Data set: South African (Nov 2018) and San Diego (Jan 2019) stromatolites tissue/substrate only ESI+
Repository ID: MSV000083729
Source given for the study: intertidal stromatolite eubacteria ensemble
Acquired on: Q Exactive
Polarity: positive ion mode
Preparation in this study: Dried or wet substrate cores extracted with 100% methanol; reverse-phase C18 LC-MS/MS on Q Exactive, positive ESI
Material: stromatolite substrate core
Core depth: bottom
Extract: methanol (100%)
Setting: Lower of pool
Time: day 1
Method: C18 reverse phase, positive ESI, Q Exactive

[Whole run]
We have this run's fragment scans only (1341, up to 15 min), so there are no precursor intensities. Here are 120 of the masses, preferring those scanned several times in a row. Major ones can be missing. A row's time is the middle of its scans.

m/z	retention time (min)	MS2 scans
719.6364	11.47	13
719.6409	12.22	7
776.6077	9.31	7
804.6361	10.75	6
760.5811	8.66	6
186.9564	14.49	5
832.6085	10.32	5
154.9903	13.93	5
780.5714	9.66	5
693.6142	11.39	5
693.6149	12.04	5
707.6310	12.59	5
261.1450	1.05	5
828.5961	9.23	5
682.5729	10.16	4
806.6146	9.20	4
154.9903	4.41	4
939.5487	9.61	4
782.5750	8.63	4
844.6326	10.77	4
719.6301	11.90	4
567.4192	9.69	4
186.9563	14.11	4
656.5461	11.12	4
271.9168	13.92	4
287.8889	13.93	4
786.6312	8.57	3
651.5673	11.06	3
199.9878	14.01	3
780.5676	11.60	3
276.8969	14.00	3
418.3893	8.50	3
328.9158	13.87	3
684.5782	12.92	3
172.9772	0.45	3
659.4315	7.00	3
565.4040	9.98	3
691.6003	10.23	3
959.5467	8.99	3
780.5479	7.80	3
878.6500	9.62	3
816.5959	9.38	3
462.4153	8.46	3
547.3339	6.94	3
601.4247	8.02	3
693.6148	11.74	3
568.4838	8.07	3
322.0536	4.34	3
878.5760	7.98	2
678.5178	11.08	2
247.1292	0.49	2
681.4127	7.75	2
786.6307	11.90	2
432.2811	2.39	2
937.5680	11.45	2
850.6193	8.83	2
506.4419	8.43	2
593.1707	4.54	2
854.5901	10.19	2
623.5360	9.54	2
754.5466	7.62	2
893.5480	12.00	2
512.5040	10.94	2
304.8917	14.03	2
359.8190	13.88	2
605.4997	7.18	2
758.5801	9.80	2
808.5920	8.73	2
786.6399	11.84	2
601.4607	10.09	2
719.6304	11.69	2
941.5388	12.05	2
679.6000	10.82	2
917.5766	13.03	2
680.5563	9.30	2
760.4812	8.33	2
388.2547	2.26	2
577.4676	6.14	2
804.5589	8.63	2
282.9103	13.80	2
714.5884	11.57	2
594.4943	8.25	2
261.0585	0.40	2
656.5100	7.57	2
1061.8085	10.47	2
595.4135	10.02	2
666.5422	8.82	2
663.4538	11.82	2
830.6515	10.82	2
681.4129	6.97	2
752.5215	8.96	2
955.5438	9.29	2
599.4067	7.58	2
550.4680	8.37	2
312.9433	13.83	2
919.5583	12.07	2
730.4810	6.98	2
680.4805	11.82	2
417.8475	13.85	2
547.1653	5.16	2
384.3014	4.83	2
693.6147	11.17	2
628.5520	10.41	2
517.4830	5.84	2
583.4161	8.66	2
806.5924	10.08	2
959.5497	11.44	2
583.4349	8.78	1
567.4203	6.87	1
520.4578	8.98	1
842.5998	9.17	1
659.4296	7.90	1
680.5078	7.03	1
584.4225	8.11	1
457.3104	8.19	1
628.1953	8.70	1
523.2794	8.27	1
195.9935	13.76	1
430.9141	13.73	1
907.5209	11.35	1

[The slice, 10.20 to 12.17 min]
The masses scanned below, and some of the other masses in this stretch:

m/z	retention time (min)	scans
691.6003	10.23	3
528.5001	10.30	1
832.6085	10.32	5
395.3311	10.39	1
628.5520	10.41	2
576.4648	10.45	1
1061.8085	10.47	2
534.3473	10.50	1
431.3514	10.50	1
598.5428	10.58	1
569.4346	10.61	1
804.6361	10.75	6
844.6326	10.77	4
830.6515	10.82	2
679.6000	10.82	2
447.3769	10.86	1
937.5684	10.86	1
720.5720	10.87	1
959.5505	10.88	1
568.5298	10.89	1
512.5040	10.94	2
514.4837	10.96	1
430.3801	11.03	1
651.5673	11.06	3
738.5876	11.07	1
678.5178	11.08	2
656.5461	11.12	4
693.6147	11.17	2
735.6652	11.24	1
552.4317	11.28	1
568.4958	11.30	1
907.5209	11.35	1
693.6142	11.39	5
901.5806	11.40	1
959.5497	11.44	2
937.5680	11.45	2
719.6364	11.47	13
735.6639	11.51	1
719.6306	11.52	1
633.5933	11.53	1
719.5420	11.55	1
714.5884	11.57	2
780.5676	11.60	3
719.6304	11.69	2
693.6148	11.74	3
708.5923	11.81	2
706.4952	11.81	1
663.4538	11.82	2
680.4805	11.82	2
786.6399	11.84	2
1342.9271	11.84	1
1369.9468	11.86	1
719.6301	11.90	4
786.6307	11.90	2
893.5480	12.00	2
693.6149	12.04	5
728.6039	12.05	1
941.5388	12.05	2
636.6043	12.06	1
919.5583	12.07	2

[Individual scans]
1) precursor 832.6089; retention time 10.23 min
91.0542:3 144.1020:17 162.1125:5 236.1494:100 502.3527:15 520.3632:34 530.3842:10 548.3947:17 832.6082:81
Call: DGTS 42:10, C52H81NO7, [M+H]+; DGTS or DGTA betaine lipid by its class-specific fragments.
Assigned peaks:
  m/z 832.6082 precursor
  m/z 548.3947 C32H54NO6+
  m/z 530.3842 C32H52NO5+
  m/z 520.3632 C30H50NO6+
  m/z 502.3527 C30H48NO5+
  m/z 236.1494 C10H22NO5+
  m/z 162.1125 C7H16NO3+
  m/z 144.1020 C7H14NO2+

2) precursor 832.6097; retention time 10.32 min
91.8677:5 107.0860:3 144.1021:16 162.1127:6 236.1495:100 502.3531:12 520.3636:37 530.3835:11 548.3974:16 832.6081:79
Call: [M+H]+ of DGTS 42:10, C52H81NO7 (rule-based lipid annotation).
Assigned peaks:
  m/z 832.6081 precursor
  m/z 548.3974 C32H54NO6+
  m/z 530.3835 C32H52NO5+
  m/z 520.3636 C30H50NO6+
  m/z 502.3531 C30H48NO5+
  m/z 236.1495 C10H22NO5+
  m/z 162.1127 C7H16NO3+
  m/z 144.1021 C7H14NO2+

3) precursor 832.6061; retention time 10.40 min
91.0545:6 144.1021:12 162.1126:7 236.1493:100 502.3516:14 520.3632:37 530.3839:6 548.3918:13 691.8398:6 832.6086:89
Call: [M+H]+ of DGTS 42:10, C52H81NO7 (rule-based lipid annotation).
Assigned peaks:
  m/z 832.6086 precursor
  m/z 530.3839 C32H52NO5+
  m/z 520.3632 C30H50NO6+
  m/z 502.3516 C30H48NO5+
  m/z 236.1493 C10H22NO5+
  m/z 162.1126 C7H16NO3+
  m/z 144.1021 C7H14NO2+
  m/z 91.0545 C7H7+

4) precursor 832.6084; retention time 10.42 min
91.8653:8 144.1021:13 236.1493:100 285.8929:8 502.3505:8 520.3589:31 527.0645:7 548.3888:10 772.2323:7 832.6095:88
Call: Level 3: DGTS 42:10 | C52H81NO7 | [M+H]+.
Assigned peaks:
  m/z 832.6095 precursor
  m/z 502.3505 C30H48NO5+
  m/z 236.1493 C10H22NO5+
  m/z 144.1021 C7H14NO2+

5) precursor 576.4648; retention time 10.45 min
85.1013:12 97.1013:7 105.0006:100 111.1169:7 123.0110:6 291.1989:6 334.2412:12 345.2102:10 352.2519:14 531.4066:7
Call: Ion C32H66NO5S+, likely [M+NH4]+ of C32H62O5S; structure open. Class: Carboxylic acids and derivatives. A better scan would help confirm this.
Assigned peaks:
  m/z 531.4066 C30H59O5S+ loss of C2H7N
  m/z 352.2519 C17H38NO4S+
  m/z 334.2412 C17H36NO3S+
  m/z 291.1989 C15H31O3S+
  m/z 123.0110 C3H7O3S+
  m/z 111.1169 C8H15+
  m/z 105.0006 C3H5O2S+
  m/z 97.1013 C7H13+
  m/z 85.1013 C6H13+

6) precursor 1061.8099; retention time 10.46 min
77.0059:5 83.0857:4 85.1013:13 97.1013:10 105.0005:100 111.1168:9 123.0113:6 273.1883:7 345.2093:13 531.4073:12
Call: Best ion formula, uncertain: C60H117O10S2+.
Assigned peaks:
  m/z 345.2093 C18H33O4S+
  m/z 273.1883 C15H29O2S+
  m/z 123.0113 C3H7O3S+
  m/z 111.1168 C8H15+
  m/z 105.0005 C3H5O2S+
  m/z 97.1013 C7H13+
  m/z 85.1013 C6H13+
  m/z 83.0857 C6H11+
  m/z 77.0059 C2H5OS+

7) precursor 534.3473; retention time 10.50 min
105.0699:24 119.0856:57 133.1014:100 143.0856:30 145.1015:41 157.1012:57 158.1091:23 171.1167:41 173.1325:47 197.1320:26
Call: Formula candidates: C27H52NO7S+, score 0.72. Assuming C27H52NO7S+: peaks explained: 197.1320 C15H17+, 173.1325 C13H17+, 171.1167 C13H15+, 157.1012 C12H13+, 145.1015 C11H13+, 143.0856 C11H11+, 133.1014 C10H13+, 119.0856 C9H11+, 105.0699 C8H9+.

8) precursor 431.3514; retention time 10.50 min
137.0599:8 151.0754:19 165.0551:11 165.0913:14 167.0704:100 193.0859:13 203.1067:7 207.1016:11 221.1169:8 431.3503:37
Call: Ion C28H47O3+, likely [M+H]+ of C28H46O3; structure open.
Assigned peaks:
  m/z 431.3503 precursor
  m/z 221.1169 C13H17O3+
  m/z 207.1016 C12H15O3+
  m/z 203.1067 C13H15O2+
  m/z 193.0859 C11H13O3+
  m/z 167.0704 C9H11O3+
  m/z 165.0913 C10H13O2+
  m/z 165.0551 C9H9O3+
  m/z 151.0754 C9H11O2+
  m/z 137.0599 C8H9O2+
Possible structures for C28H46O3 [M+H]+ (probability):
  CC(=CCC1=C(O)C(C)=C(C)C(=O)C1=O)CCCC(C)CCCC(C)CCCC(C)C, p=0.25
  CC1=C(C)C2=C(CCC(C)(CCCC(C)CCCC(C)CCCC(C)C)O2)C(=O)C1=O, p=0.19
  2-hexadecyl-2,7,8-trimethyl-3,4-dihydrochromene-5,6-dione, CCCCCCCCCCCCCCCCC1(C)CCC2=C(O1)C(C)=C(C)C(=O)C2=O, p=0.03
  other, p=0.53

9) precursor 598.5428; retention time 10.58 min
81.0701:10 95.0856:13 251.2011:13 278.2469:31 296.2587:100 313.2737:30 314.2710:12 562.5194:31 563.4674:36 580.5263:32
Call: Tentatively the lipid Cer 36:1;O4 (C36H71NO5, [M+H]+).
Assigned peaks:
  m/z 562.5194 C36H68NO3+ loss of 2 H2O
  m/z 313.2737 C19H37O3+
  m/z 296.2587 C18H34NO2+
  m/z 278.2469 C18H32NO+
  m/z 251.2011 C16H27O2+
  m/z 95.0856 C7H11+
  m/z 81.0701 C6H9+

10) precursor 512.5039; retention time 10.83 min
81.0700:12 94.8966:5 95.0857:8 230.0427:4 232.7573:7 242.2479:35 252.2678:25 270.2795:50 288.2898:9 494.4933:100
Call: Ion C32H66NO3+, likely [M+H]+ of C32H65NO3; structure open. Class: Sphingolipids.
Assigned peaks:
  m/z 494.4933 C32H64NO2+ loss of H2O
  m/z 288.2898 C17H38NO2+
  m/z 270.2795 C17H36NO+
  m/z 252.2678 C17H34N+
  m/z 242.2479 C15H32NO+
  m/z 95.0857 C7H11+
  m/z 81.0700 C6H9+

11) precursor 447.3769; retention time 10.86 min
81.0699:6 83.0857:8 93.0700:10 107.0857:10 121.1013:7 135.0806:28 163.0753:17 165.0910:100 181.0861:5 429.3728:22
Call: By mass alone: 135.0806 C9H11O+, 121.1013 C9H13+, 107.0857 C8H11+, 93.0700 C7H9+, 83.0857 C6H11+, 81.0699 C6H9+.

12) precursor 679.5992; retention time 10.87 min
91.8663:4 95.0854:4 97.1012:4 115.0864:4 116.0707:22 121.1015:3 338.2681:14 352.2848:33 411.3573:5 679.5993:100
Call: Ion C41H79N2O5+, likely [M+H]+ of C41H78N2O5; structure open. Class: Carboxylic acids and derivatives. A better scan would help confirm this.
Assigned peaks:
  m/z 679.5993 precursor
  m/z 411.3573 C24H47N2O3+
  m/z 352.2848 C21H38NO3+
  m/z 338.2681 C20H36NO3+
  m/z 121.1015 C9H13+
  m/z 116.0707 C5H10NO2+
  m/z 115.0864 C5H11N2O+
  m/z 97.1012 C7H13+
  m/z 95.0854 C7H11+
Possible structures for C41H78N2O5 [M+H]+ (probability):
  CCCCCCCCC=CCCCC(CCCCCCCC(=O)NC(CCCN)C(=O)O)OC(=O)CCCCCCCCCCCCC, p=0.19
  CCCCCCCCCCC=CCCCC(CCCCCCCC(=O)NC(CCCN)C(=O)O)OC(=O)CCCCCCCCCCC, p=0.13
  CCCCCCCCCCC=CCCCCCC(CCCCCCCC(=O)NC(CCCN)C(=O)O)OC(=O)CCCCCCCCC, p=0.05
  CCCCCCCCC=CCCCCCCCCCC(=O)OC(CCCCCCCC)CCCCCCC(=O)NC(CCCN)C(=O)O, p=0.04
  CCCCCCCCCC=CCCCCCCCCCC(=O)OC(CCCCCCC)CCCCCCC(=O)NC(CCCN)C(=O)O, p=0.03
  other, p=0.56

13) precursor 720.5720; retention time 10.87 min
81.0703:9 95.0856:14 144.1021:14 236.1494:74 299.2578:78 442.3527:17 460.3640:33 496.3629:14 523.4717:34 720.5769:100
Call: By mass alone: 144.1021 C7H14NO2+, 95.0856 C7H11+, 81.0703 C6H9+.

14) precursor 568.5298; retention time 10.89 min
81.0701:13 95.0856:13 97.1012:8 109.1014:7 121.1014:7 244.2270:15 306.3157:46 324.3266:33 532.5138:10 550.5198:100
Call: Tentatively the lipid Cer 35:1;O3 (C35H69NO4, [M+H]+).
Assigned peaks:
  m/z 550.5198 C35H68NO3+ loss of H2O
  m/z 324.3266 C21H42NO+
  m/z 306.3157 C21H40N+
  m/z 244.2270 C14H30NO2+
  m/z 121.1014 C9H13+
  m/z 109.1014 C8H13+
  m/z 97.1012 C7H13+
  m/z 95.0856 C7H11+
  m/z 81.0701 C6H9+

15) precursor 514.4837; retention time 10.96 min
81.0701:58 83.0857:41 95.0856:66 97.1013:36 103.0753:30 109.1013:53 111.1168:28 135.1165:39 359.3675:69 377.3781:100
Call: Best ion formula, uncertain: C31H64NO4+.
Assigned peaks:
  m/z 135.1165 C10H15+
  m/z 111.1168 C8H15+
  m/z 109.1013 C8H13+
  m/z 103.0753 C5H11O2+
  m/z 97.1013 C7H13+
  m/z 95.0856 C7H11+
  m/z 83.0857 C6H11+
  m/z 81.0701 C6H9+

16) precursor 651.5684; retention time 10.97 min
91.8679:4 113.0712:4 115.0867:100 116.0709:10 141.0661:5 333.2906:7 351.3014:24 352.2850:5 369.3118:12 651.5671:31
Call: Ion C39H75N2O5+, likely [M+H]+ of C39H74N2O5; structure open. Class: Carboxylic acids and derivatives.
Assigned peaks:
  m/z 651.5671 precursor
  m/z 369.3118 C21H41N2O3+
  m/z 352.2850 C21H38NO3+
  m/z 351.3014 C21H39N2O2+
  m/z 333.2906 C21H37N2O+
  m/z 141.0661 C6H9N2O2+
  m/z 116.0709 C5H10NO2+
  m/z 115.0867 C5H11N2O+
  m/z 113.0712 C5H9N2O+
Possible structures for C39H74N2O5 [M+H]+ (probability):
  CCCCCCCCC=CCCCCCCCC(=O)OC(CCCCCCCCCCCCC)CC(=O)NC(CCCN)C(=O)O (in silico), p=0.09
  CCCCCCCCC=CCCCCCCCC(=O)OC(CCCCCCCC)CCCCCCC(=O)NC(CCCN)C(=O)O, p=0.07
  other, p=0.84

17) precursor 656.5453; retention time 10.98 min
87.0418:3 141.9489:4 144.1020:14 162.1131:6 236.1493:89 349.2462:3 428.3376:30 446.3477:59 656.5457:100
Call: Lipid: DGTS 28:0 (C38H73NO7, [M+H]+). Only the total of carbons and double bonds is known.
Assigned peaks:
  m/z 656.5457 precursor
  m/z 446.3477 C24H48NO6+
  m/z 428.3376 C24H46NO5+
  m/z 236.1493 C10H22NO5+
  m/z 162.1131 C7H16NO3+
  m/z 144.1020 C7H14NO2+

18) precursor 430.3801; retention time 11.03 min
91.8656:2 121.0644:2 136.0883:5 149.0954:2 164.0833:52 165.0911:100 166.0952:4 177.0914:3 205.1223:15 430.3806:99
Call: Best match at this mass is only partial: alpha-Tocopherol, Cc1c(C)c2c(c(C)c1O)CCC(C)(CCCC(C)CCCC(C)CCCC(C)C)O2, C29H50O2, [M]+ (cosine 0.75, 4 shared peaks).

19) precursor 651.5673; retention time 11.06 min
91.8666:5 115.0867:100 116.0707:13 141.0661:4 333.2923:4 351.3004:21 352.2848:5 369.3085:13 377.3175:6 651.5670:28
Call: Ion C39H75N2O5+, likely [M+H]+ of C39H74N2O5; structure open.
Assigned peaks:
  m/z 651.5670 precursor
  m/z 377.3175 C23H41N2O2+
  m/z 352.2848 C21H38NO3+
  m/z 351.3004 C21H39N2O2+
  m/z 141.0661 C6H9N2O2+
  m/z 116.0707 C5H10NO2+
  m/z 115.0867 C5H11N2O+
Possible structures for C39H74N2O5 [M+H]+ (probability):
  CCCCCCCCC=CCCCCCCCC(=O)OC(CCCCCCCCCCCCC)CC(=O)NC(CCCN)C(=O)O (in silico), p=0.09
  CCCCCCCCC=CCCCCCCCC(=O)OC(CCCCCCCC)CCCCCCC(=O)NC(CCCN)C(=O)O, p=0.07
  other, p=0.84

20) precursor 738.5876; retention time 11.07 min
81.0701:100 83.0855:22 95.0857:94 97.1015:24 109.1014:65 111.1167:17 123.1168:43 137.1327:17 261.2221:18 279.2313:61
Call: Formula candidates: C43H80NO8+, score 0.86. If right, neutral C43H79NO8, [M+H]+. Assuming C43H80NO8+: assigned ions: 279.2313 C18H31O2+, 261.2221 C18H29O+, 137.1327 C10H17+, 123.1168 C9H15+, 111.1167 C8H15+, 109.1014 C8H13+, 97.1015 C7H13+, 95.0857 C7H11+, 83.0855 C6H11+, 81.0701 C6H9+.

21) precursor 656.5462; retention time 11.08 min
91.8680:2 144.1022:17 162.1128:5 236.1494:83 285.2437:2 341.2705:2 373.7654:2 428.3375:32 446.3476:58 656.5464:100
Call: DGTS 28:0, C38H73NO7, [M+H]+; DGTS or DGTA betaine lipid by its class-specific fragments. Sum composition; the individual chains are not resolved.
Assigned peaks:
  m/z 656.5464 precursor
  m/z 446.3476 C24H48NO6+
  m/z 428.3375 C24H46NO5+
  m/z 236.1494 C10H22NO5+
  m/z 162.1128 C7H16NO3+
  m/z 144.1022 C7H14NO2+

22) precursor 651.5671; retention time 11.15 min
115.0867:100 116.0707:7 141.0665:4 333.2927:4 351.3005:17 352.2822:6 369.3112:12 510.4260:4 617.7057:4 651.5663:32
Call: Ion C39H75N2O5+, likely [M+H]+ of C39H74N2O5; structure open. Class: Carboxylic acids and derivatives.
Assigned peaks:
  m/z 651.5663 precursor
  m/z 369.3112 C21H41N2O3+
  m/z 351.3005 C21H39N2O2+
  m/z 141.0665 C6H9N2O2+
  m/z 116.0707 C5H10NO2+
  m/z 115.0867 C5H11N2O+
Possible structures for C39H74N2O5 [M+H]+ (probability):
  CCCCCCCCC=CCCCCCCCC(=O)OC(CCCCCCCCCCCCC)CC(=O)NC(CCCN)C(=O)O (in silico), p=0.09
  CCCCCCCCC=CCCCCCCCC(=O)OC(CCCCCCCC)CCCCCCC(=O)NC(CCCN)C(=O)O, p=0.07
  other, p=0.84

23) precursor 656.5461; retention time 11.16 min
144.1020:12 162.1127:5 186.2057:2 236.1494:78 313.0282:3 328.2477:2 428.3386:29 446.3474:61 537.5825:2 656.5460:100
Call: Level 3: DGTS 28:0 | C38H73NO7 | [M+H]+. Only the total of carbons and double bonds is known.
Assigned peaks:
  m/z 656.5460 precursor
  m/z 446.3474 C24H48NO6+
  m/z 428.3386 C24H46NO5+
  m/z 236.1494 C10H22NO5+
  m/z 162.1127 C7H16NO3+
  m/z 144.1020 C7H14NO2+

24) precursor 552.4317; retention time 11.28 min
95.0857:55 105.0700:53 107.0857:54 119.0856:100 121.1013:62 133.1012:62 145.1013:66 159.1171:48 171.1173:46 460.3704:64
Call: By mass alone: 171.1173 C13H15+, 159.1171 C12H15+, 145.1013 C11H13+, 133.1012 C10H13+, 121.1013 C9H13+, 119.0856 C9H11+, 107.0857 C8H11+, 105.0700 C8H9+, 95.0857 C7H11+. Formula candidates: C38H54N3+, score 0.09.

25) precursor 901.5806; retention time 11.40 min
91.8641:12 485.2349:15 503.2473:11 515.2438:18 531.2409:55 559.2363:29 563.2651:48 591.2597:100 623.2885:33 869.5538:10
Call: Ion C56H77N4O6+, likely [M+H]+ of C56H76N4O6; structure open. Class: Tetrapyrroles and derivatives.
Assigned peaks:
  m/z 869.5538 C55H73N4O5+ loss of CH4O
  m/z 623.2885 C36H39N4O6+
  m/z 591.2597 C35H35N4O5+
  m/z 563.2651 C34H35N4O4+
  m/z 559.2363 C34H31N4O4+
  m/z 531.2409 C33H31N4O3+
  m/z 503.2473 C34H33NO3+•

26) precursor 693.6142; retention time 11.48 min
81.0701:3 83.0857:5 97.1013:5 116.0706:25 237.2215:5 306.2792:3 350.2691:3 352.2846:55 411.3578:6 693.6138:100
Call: By mass alone: 116.0706 C5H10NO2+, 97.1013 C7H13+, 83.0857 C6H11+, 81.0701 C6H9+. Formula candidates: C42H81N2O5+, score 0.46.

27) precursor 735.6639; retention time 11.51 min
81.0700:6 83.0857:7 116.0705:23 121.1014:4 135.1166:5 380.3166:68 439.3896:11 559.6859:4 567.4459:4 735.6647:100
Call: By mass alone: 135.1166 C10H15+, 121.1014 C9H13+, 116.0705 C5H10NO2+, 83.0857 C6H11+, 81.0700 C6H9+. Formula candidates: C45H87N2O5+, score 0.12.

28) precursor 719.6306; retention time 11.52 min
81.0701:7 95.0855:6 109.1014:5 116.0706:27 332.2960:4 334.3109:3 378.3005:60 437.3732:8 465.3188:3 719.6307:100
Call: Best ion formula, uncertain: C44H83N2O5+.
Assigned peaks:
  m/z 719.6307 precursor
  m/z 437.3732 C26H49N2O3+
  m/z 378.3005 C23H40NO3+
  m/z 334.3109 C22H40NO+
  m/z 332.2960 C22H38NO+
  m/z 116.0706 C5H10NO2+
  m/z 109.1014 C8H13+
  m/z 95.0855 C7H11+
  m/z 81.0701 C6H9+

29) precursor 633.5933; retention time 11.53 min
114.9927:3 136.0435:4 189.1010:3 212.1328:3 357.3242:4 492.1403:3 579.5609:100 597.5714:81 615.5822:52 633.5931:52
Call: Best ion formula, uncertain: C40H77N2O3+.
Assigned peaks:
  m/z 633.5931 precursor
  m/z 615.5822 C40H75N2O2+ loss of H2O
  m/z 597.5714 C40H73N2O+ loss of 2 H2O
  m/z 579.5609 C40H71N2+ loss of 3 H2O

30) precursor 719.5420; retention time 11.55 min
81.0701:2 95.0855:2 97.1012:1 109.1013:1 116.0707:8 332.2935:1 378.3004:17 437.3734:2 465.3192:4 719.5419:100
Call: Ion formula C41H76NaO8+; adduct and structure open. This ion alone may not settle the call.

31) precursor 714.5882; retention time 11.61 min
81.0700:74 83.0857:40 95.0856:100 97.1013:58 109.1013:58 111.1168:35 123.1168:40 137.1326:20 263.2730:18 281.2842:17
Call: Tentatively 2,3-diacetyloxypropyl 12-hexadecanoyloxyoctadecanoate, CCCCCCCCCCCCCCCC(=O)OC(CCCCCC)CCCCCCCCCCC(=O)OCC(COC(C)=O)OC(C)=O or a related isomer (C41H76O8, [M+NH4]+).
Assigned peaks:
  m/z 281.2842 C19H37O+
  m/z 263.2730 C19H35+
  m/z 137.1326 C10H17+
  m/z 123.1168 C9H15+
  m/z 111.1168 C8H15+
  m/z 109.1013 C8H13+
  m/z 97.1013 C7H13+
  m/z 95.0856 C7H11+
  m/z 83.0857 C6H11+
  m/z 81.0700 C6H9+

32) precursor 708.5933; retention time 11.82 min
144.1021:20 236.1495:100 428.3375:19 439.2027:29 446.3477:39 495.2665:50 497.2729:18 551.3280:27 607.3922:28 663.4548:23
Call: By mass alone: 144.1021 C7H14NO2+.

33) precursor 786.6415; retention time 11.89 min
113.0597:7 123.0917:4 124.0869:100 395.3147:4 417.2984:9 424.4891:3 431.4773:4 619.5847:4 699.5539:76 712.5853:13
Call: By mass alone: 124.0869 C6H10N3+, 113.0597 C6H9O2+.

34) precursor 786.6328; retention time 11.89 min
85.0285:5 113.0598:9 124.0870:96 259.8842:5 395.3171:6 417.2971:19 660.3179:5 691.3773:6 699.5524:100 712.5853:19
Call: By mass alone: 124.0870 C6H10N3+, 113.0598 C6H9O2+, 85.0285 C4H5O2+.

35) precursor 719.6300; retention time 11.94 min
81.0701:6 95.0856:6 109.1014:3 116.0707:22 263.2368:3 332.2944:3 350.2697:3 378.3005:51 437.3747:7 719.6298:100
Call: Best ion formula, uncertain: C44H83N2O5+.
Assigned peaks:
  m/z 719.6298 precursor
  m/z 437.3747 C26H49N2O3+
  m/z 378.3005 C23H40NO3+
  m/z 350.2697 C21H36NO3+
  m/z 332.2944 C22H38NO+
  m/z 263.2368 C18H31O+
  m/z 116.0707 C5H10NO2+
  m/z 109.1014 C8H13+
  m/z 95.0856 C7H11+
  m/z 81.0701 C6H9+

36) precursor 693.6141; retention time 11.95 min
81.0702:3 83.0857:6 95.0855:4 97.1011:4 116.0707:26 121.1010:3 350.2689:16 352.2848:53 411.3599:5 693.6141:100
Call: By mass alone: 121.1010 C9H13+, 116.0707 C5H10NO2+, 97.1011 C7H13+, 95.0855 C7H11+, 83.0857 C6H11+, 81.0702 C6H9+. Formula candidates: C42H81N2O5+, score 0.37.

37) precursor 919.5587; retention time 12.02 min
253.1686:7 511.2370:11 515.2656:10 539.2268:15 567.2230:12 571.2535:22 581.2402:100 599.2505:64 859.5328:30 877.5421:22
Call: Best ion formula, uncertain: C55H75N4O8+.
Assigned peaks:
  m/z 859.5328 C53H71N4O6+ loss of C2H4O2
  m/z 599.2505 C33H35N4O7+
  m/z 581.2402 C33H33N4O6+
  m/z 571.2535 C32H35N4O6+
  m/z 567.2230 C32H31N4O6+
  m/z 511.2370 C35H31N2O2+

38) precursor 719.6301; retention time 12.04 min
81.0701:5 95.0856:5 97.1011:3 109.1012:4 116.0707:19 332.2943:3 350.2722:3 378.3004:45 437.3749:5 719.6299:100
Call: Best ion formula, uncertain: C44H83N2O5+.
Assigned peaks:
  m/z 719.6299 precursor
  m/z 437.3749 C26H49N2O3+
  m/z 378.3004 C23H40NO3+
  m/z 332.2943 C22H38NO+
  m/z 116.0707 C5H10NO2+
  m/z 109.1012 C8H13+
  m/z 97.1011 C7H13+
  m/z 95.0856 C7H11+
  m/z 81.0701 C6H9+

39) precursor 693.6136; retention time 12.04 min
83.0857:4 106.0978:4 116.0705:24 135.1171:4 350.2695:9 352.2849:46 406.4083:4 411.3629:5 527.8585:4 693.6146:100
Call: Formula candidates: C42H81N2O5+, score 0.72. Assuming C42H81N2O5+: peaks explained: 352.2849 C21H38NO3+, 350.2695 C21H36NO3+, 135.1171 C10H15+, 116.0705 C5H10NO2+, 83.0857 C6H11+.

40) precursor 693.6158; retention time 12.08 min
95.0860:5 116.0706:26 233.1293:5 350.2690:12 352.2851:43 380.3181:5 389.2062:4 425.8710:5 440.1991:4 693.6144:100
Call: By mass alone: 116.0706 C5H10NO2+, 95.0860 C7H11+. Formula candidates: C42H81N2O5+, score 0.25.

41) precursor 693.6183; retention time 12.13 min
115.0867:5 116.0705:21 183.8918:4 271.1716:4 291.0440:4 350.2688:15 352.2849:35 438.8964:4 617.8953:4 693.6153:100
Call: By mass alone: 116.0705 C5H10NO2+, 115.0867 C5H11N2O+.

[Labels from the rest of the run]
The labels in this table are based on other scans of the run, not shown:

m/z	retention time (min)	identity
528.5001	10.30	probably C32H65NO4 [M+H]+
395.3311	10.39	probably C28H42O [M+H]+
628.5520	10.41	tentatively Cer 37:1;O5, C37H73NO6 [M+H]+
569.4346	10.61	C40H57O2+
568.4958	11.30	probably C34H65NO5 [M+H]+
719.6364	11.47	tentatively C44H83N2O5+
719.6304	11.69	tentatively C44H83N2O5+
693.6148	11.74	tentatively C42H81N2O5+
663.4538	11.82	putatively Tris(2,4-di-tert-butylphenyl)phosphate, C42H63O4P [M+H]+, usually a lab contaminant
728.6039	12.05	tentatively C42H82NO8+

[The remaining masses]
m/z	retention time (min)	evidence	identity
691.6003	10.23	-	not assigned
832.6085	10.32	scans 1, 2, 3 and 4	DGTS 42:10, C52H81NO7 [M+H]+
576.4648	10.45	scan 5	probably C32H62O5S [M+NH4]+
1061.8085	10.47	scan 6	tentatively C60H117O10S2+
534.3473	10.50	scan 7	not assigned
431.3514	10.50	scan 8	probably C28H46O3 [M+H]+
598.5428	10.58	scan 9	tentatively Cer 36:1;O4, C36H71NO5 [M+H]+
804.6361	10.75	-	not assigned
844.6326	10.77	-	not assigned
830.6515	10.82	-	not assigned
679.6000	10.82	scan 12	probably C41H78N2O5 [M+H]+
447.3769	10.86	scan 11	not assigned
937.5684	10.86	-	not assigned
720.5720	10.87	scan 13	not assigned
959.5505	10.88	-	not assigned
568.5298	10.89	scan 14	tentatively Cer 35:1;O3, C35H69NO4 [M+H]+
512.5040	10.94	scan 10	probably C32H65NO3 [M+H]+
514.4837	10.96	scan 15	tentatively C31H64NO4+
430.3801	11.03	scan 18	not assigned
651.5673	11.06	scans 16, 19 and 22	probably C39H74N2O5 [M+H]+
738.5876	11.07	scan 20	not assigned
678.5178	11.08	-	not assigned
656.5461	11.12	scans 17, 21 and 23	DGTS 28:0, C38H73NO7 [M+H]+
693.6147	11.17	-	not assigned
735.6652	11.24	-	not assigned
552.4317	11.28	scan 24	not assigned
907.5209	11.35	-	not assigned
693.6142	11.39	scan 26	not assigned
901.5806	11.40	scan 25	probably C56H76N4O6 [M+H]+
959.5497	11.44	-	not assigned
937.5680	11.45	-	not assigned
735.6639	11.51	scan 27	not assigned
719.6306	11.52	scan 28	tentatively C44H83N2O5+
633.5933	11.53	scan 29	tentatively C40H77N2O3+
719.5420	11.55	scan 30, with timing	probably [M+Na]+ of the molecule that gives 714.5884 (C41H76O8)
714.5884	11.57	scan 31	tentatively 2,3-diacetyloxypropyl 12-hexadecanoyloxyoctadecanoate or an isomer, C41H76O8 [M+NH4]+
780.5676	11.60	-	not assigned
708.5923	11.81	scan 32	not assigned
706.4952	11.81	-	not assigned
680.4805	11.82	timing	probably [M+NH4]+ of the molecule that gives 663.4538 (putatively Tris(2,4-di-tert-butylphenyl)phosphate), usually a lab contaminant
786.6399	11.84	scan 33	not assigned
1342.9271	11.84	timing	probably [2M+NH4]+ of the molecule that gives 663.4538 (putatively Tris(2,4-di-tert-butylphenyl)phosphate), usually a lab contaminant
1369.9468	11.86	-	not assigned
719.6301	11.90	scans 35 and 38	tentatively C44H83N2O5+
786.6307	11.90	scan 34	not assigned
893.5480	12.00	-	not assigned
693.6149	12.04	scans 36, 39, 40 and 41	not assigned
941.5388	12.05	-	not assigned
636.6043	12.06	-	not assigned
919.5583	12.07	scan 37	tentatively C55H75N4O8+

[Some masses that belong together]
- At 11.57 min, 2 masses probably come from one molecule, tentatively 2,3-diacetyloxypropyl 12-hexadecanoyloxyoctadecanoate or an isomer (C41H76O8): 714.5884 [M+NH4]+ and 719.5420 [M+Na]+.
- At 11.82 min, 3 masses probably come from one molecule, putatively Tris(2,4-di-tert-butylphenyl)phosphate (C42H63O4P), usually a lab contaminant: 663.4538 [M+H]+, 680.4805 [M+NH4]+ and 1342.9271 [2M+NH4]+.